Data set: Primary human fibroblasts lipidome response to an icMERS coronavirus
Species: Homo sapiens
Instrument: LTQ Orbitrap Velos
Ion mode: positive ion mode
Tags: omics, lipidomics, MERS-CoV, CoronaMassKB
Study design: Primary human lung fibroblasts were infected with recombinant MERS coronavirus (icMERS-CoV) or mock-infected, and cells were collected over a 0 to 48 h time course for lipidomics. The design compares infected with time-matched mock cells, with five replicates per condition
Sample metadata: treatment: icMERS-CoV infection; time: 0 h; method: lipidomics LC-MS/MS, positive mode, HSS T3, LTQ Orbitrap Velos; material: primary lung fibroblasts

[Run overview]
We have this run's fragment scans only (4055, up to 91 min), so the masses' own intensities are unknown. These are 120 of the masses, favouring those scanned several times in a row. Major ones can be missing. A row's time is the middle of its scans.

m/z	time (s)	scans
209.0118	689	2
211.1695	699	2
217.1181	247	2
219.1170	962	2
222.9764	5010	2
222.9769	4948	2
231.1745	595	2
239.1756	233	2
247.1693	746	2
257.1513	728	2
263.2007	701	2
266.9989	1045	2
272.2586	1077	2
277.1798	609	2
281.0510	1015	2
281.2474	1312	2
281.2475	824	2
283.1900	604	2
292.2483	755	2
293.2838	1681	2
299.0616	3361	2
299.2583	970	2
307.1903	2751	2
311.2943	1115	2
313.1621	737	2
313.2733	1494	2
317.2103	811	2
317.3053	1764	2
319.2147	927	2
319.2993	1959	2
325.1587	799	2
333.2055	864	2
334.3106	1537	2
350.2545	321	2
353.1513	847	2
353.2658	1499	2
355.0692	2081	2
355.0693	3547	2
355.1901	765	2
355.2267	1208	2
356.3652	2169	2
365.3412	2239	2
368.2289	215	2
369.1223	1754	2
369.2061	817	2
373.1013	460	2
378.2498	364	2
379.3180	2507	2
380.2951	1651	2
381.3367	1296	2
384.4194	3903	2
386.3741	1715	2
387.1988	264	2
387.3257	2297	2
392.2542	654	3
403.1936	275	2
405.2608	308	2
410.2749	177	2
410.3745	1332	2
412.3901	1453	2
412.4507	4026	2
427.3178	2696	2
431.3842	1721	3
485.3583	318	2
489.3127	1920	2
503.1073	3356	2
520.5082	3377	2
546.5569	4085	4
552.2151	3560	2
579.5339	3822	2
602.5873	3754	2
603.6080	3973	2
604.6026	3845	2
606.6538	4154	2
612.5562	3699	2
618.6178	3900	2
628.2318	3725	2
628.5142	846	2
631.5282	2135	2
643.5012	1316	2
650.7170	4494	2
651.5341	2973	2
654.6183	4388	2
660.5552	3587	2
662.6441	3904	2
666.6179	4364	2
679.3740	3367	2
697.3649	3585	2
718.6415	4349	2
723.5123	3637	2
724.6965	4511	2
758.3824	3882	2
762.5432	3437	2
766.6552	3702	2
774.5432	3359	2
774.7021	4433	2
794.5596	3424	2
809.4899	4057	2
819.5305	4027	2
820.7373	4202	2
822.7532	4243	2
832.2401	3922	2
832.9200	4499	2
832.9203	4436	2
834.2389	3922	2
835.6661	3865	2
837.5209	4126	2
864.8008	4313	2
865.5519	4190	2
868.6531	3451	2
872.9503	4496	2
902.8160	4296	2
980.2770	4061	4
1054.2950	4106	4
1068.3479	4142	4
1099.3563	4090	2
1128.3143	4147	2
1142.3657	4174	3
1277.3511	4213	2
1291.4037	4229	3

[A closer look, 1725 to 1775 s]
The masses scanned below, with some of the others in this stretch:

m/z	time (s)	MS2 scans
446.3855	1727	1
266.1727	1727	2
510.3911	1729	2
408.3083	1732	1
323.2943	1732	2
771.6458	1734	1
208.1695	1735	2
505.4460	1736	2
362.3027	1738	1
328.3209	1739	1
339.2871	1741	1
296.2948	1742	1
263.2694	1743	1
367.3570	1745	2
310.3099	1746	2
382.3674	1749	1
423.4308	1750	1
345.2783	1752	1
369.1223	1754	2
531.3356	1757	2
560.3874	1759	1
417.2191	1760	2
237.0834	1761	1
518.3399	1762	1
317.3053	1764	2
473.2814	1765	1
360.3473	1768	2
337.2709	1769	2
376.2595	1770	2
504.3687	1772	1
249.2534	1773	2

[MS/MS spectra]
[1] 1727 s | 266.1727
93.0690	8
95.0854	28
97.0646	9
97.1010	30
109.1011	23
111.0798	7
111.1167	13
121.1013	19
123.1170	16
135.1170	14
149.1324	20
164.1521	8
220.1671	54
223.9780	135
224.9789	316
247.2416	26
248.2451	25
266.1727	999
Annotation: Best ion formula, uncertain: C13H25NNaO3+. Another ion of the same compound would help confirm this.

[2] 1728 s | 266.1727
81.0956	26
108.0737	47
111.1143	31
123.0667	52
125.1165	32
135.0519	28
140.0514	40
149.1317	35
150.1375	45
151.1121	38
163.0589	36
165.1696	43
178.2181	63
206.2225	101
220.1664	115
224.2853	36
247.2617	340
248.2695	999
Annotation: Best ion formula, uncertain: C13H25NNaO3+. Another ion of the same compound would help confirm this. Much of the strong signal is not assigned to this ion.

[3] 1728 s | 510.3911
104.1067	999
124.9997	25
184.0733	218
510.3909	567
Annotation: Probably LPC O-18:0, C26H56NO6P, as [M+H]+. (p = 0.75).
Annotated peaks:
- 104.1067 C5H14NO+
- 184.0733 C5H15NO4P+
- 510.3909 precursor

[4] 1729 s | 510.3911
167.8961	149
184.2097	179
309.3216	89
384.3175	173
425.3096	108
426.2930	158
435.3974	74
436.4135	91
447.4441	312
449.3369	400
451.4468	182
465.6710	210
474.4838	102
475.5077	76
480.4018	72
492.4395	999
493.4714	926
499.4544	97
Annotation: Composition C26H57NO6P+; not identified further. A better scan would help confirm this. Much of the strong signal is not assigned to this ion.

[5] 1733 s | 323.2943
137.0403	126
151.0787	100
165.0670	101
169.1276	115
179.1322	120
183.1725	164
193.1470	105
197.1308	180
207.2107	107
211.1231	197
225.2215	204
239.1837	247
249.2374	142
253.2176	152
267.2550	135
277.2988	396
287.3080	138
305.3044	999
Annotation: Composition C21H39O2+; not identified further. A better scan would help confirm this. Much of the strong signal is not assigned to this ion.

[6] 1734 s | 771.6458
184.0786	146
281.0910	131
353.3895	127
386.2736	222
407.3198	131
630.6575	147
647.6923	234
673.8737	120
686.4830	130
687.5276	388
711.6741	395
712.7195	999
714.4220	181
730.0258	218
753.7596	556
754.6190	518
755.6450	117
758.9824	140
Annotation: Best ion formula, uncertain: C44H87N2O8+. Much of the strong signal is not assigned to this ion.

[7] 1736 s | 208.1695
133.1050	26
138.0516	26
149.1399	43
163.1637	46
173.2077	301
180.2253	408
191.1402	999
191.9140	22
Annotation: Best ion formula, uncertain: C13H22NO+.

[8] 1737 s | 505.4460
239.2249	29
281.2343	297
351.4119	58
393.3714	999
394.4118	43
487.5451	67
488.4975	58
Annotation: Formula candidates: C29H61O6+ 0.31. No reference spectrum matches.

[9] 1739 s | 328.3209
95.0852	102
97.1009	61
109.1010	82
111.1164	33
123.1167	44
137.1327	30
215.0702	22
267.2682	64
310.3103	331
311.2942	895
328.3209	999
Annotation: [M+H]+ of C20H41NO2; probably NAE 18:0, CCCCCCCCCCCCCCCCCC(=O)NCCO or a near isomer. (p = 0.70). Class: Organonitrogen compounds.
Annotated peaks:
- 95.0852 C7H11+
- 97.1009 C7H13+
- 109.1010 C8H13+
- 123.1167 C9H15+
- 267.2682 C18H35O+ (C2H7NO lost)
- 310.3103 C20H40NO+ (H2O lost)
- 311.2942 C20H39O2+ (NH3 lost)
- 328.3209 precursor

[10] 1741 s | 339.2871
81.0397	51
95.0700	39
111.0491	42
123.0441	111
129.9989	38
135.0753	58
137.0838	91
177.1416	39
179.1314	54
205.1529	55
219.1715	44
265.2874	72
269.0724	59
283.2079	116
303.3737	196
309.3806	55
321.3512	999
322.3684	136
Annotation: Best ion formula, uncertain: C19H40NaO3+. Another ion of the same compound would help confirm this.

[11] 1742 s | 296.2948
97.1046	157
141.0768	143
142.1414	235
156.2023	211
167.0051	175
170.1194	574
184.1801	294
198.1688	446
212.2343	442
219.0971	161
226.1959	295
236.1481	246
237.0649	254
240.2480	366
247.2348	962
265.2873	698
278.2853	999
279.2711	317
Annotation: Composition C19H38NO+; not identified further. Much of the strong signal is not assigned to this ion.

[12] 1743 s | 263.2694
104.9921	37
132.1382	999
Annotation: Best ion formula, uncertain: C14H35N2O2+. (p = 0.74).
Annotated peaks:
- 132.1382 C7H18NO+

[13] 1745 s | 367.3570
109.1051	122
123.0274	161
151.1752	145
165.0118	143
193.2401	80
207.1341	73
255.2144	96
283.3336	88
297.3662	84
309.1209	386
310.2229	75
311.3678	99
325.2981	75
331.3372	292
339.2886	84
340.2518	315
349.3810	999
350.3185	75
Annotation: Best ion formula, uncertain: C24H47O2+. Much of the strong signal is not assigned to this ion.

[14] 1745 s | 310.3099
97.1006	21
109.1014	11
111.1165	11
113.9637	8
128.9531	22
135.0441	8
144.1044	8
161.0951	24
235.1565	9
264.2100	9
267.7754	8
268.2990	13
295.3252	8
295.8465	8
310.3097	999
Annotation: Best ion formula, uncertain: C20H40NO+.

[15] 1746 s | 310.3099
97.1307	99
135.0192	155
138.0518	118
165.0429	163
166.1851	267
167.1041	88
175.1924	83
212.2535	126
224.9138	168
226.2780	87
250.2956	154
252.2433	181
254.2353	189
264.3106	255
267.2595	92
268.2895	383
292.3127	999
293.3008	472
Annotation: Best ion formula, uncertain: C20H40NO+. A better scan would help confirm this. Much of the strong signal is not assigned to this ion.

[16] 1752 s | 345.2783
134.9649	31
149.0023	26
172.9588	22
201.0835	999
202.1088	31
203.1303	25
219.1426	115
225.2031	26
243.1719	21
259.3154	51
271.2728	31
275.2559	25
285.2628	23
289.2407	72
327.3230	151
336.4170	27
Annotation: Composition C23H37O2+; not identified further. A better scan would help confirm this. Much of the strong signal is not assigned to this ion.

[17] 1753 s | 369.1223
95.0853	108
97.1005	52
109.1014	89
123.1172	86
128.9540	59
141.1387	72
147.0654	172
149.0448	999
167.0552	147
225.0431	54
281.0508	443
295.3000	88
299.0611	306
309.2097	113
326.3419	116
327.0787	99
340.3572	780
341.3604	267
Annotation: Small ions: 147.0654 C6H11O4+, 141.1387 C8H17N2+, 123.1172 C9H15+, 109.1014 C8H13+, 95.0853 C7H11+. No formula scored well. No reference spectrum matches.

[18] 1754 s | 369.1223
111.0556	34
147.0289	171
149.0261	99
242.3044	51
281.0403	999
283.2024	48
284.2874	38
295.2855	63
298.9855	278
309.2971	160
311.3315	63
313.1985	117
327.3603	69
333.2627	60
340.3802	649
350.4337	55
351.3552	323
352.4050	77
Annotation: Likely siloxane background ion. A better scan would help confirm this. (p = 0.93)

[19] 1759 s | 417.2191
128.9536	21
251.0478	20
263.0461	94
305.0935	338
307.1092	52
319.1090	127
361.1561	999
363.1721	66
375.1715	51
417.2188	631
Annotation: Neutral losses: C4H8 to 361.1561. Formula candidates: C24H34O4P+ 0.31. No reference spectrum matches.

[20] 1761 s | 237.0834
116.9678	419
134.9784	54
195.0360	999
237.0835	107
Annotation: Likely inorganic or metal-containing ion. (p = 0.93)

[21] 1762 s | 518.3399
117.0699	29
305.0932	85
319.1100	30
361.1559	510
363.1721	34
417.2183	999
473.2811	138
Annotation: Neutral losses: C2H7N to 473.2811. Formula candidates: C30H49NO4P+ 0.13. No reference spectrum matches.

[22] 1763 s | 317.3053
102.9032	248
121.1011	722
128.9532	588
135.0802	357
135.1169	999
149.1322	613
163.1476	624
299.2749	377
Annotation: Best ion formula, uncertain: C19H41O3+. A better scan would help confirm this. (p = 0.73).
Annotated peaks:
- 121.1011 C9H13+
- 135.1169 C10H15+
- 149.1322 C11H17+
- 163.1476 C12H19+

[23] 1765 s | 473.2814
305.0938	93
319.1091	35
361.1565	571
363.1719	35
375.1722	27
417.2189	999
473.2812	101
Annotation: Likely formula C28H41O4P ([M+H]+, ion C28H42O4P+). (p = 0.92). Class: Organic phosphoric acids and derivatives.
Annotated peaks:
- 305.0938 C16H18O4P+
- 361.1565 C20H26O4P+
- 417.2189 C24H34O4P+ (C4H8 lost)
- 473.2812 precursor
Possible structures for C28H41O4P [M+H]+ (probability):
- CC(C)(C)c1cc2c(c(C(C)(C)C)c1)OP(=O)(O)Oc1c-2cc(C(C)(C)C)cc1C(C)(C)C: 0.31
- CCCc1cc2c(c(C(C)(C)C)c1)OP(=O)(O)Oc1c(cc(CCC)cc1C(C)(C)C)CC2: 0.03
- not listed: 0.66

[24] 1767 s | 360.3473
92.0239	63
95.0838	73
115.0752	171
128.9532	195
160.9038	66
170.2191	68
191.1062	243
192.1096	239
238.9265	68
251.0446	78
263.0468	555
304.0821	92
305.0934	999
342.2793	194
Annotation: Best ion formula, uncertain: C21H46NO3+. A better scan would help confirm this.

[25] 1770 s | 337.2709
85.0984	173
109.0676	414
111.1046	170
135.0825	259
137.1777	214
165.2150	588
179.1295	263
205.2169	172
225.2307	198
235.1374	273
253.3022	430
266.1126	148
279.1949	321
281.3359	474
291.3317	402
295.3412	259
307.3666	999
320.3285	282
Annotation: No formula scored well. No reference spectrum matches.

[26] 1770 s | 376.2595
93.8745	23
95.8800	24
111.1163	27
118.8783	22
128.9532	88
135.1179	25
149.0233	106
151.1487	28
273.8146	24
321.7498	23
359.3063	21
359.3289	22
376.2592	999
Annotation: Best ion formula, uncertain: C21H34N3O3+. A better scan would help confirm this.

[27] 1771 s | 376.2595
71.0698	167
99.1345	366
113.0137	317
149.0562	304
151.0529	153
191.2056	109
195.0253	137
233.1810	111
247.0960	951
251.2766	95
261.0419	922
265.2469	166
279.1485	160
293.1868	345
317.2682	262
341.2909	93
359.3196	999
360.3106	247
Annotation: Best ion formula, uncertain: C21H34N3O3+. A better scan would help confirm this. Much of the strong signal is not assigned to this ion.

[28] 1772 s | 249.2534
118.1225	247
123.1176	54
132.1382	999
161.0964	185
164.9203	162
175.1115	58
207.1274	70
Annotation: Small ions: 132.1382 C7H18NO+, 118.1225 C6H16NO+. No formula scored well. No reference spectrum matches.

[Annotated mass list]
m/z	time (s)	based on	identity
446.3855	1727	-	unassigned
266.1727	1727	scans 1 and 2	tentatively C13H25NNaO3+
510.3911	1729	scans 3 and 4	likely LPC O-18:0, C26H56NO6P [M+H]+
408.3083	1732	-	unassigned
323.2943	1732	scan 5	probably C21H39O2+ (the spectrum may be mixed)
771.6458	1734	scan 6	tentatively C44H87N2O8+ (the spectrum may be mixed)
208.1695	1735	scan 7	tentatively C13H22NO+
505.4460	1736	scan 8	unassigned
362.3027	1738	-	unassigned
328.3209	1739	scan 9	likely NAE 18:0 or an isomer, C20H41NO2 [M+H]+
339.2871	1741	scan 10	tentatively C19H40NaO3+
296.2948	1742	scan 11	probably C19H38NO+ (the spectrum may be mixed)
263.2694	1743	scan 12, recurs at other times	tentatively C14H35N2O2+ (perhaps background, or a peak's tail)
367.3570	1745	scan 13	tentatively C24H47O2+ (the spectrum may be mixed)
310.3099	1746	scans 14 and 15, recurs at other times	tentatively C20H40NO+ (perhaps background, or a peak's tail)
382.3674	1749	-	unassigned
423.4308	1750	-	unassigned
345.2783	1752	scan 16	probably C23H37O2+ (the spectrum may be mixed)
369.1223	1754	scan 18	probably a siloxane background ion
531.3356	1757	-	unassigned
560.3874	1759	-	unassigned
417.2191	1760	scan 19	unassigned
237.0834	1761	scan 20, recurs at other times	probably an inorganic or metal-containing ion (perhaps background, or a peak's tail)
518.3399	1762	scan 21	unassigned
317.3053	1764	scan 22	tentatively C19H41O3+
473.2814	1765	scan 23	probably C28H41O4P [M+H]+
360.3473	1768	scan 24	tentatively C21H46NO3+
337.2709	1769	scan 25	unassigned
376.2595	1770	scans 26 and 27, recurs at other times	tentatively C21H34N3O3+ (perhaps background, or a peak's tail)
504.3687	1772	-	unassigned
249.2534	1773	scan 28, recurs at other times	unassigned (perhaps background, or a peak's tail)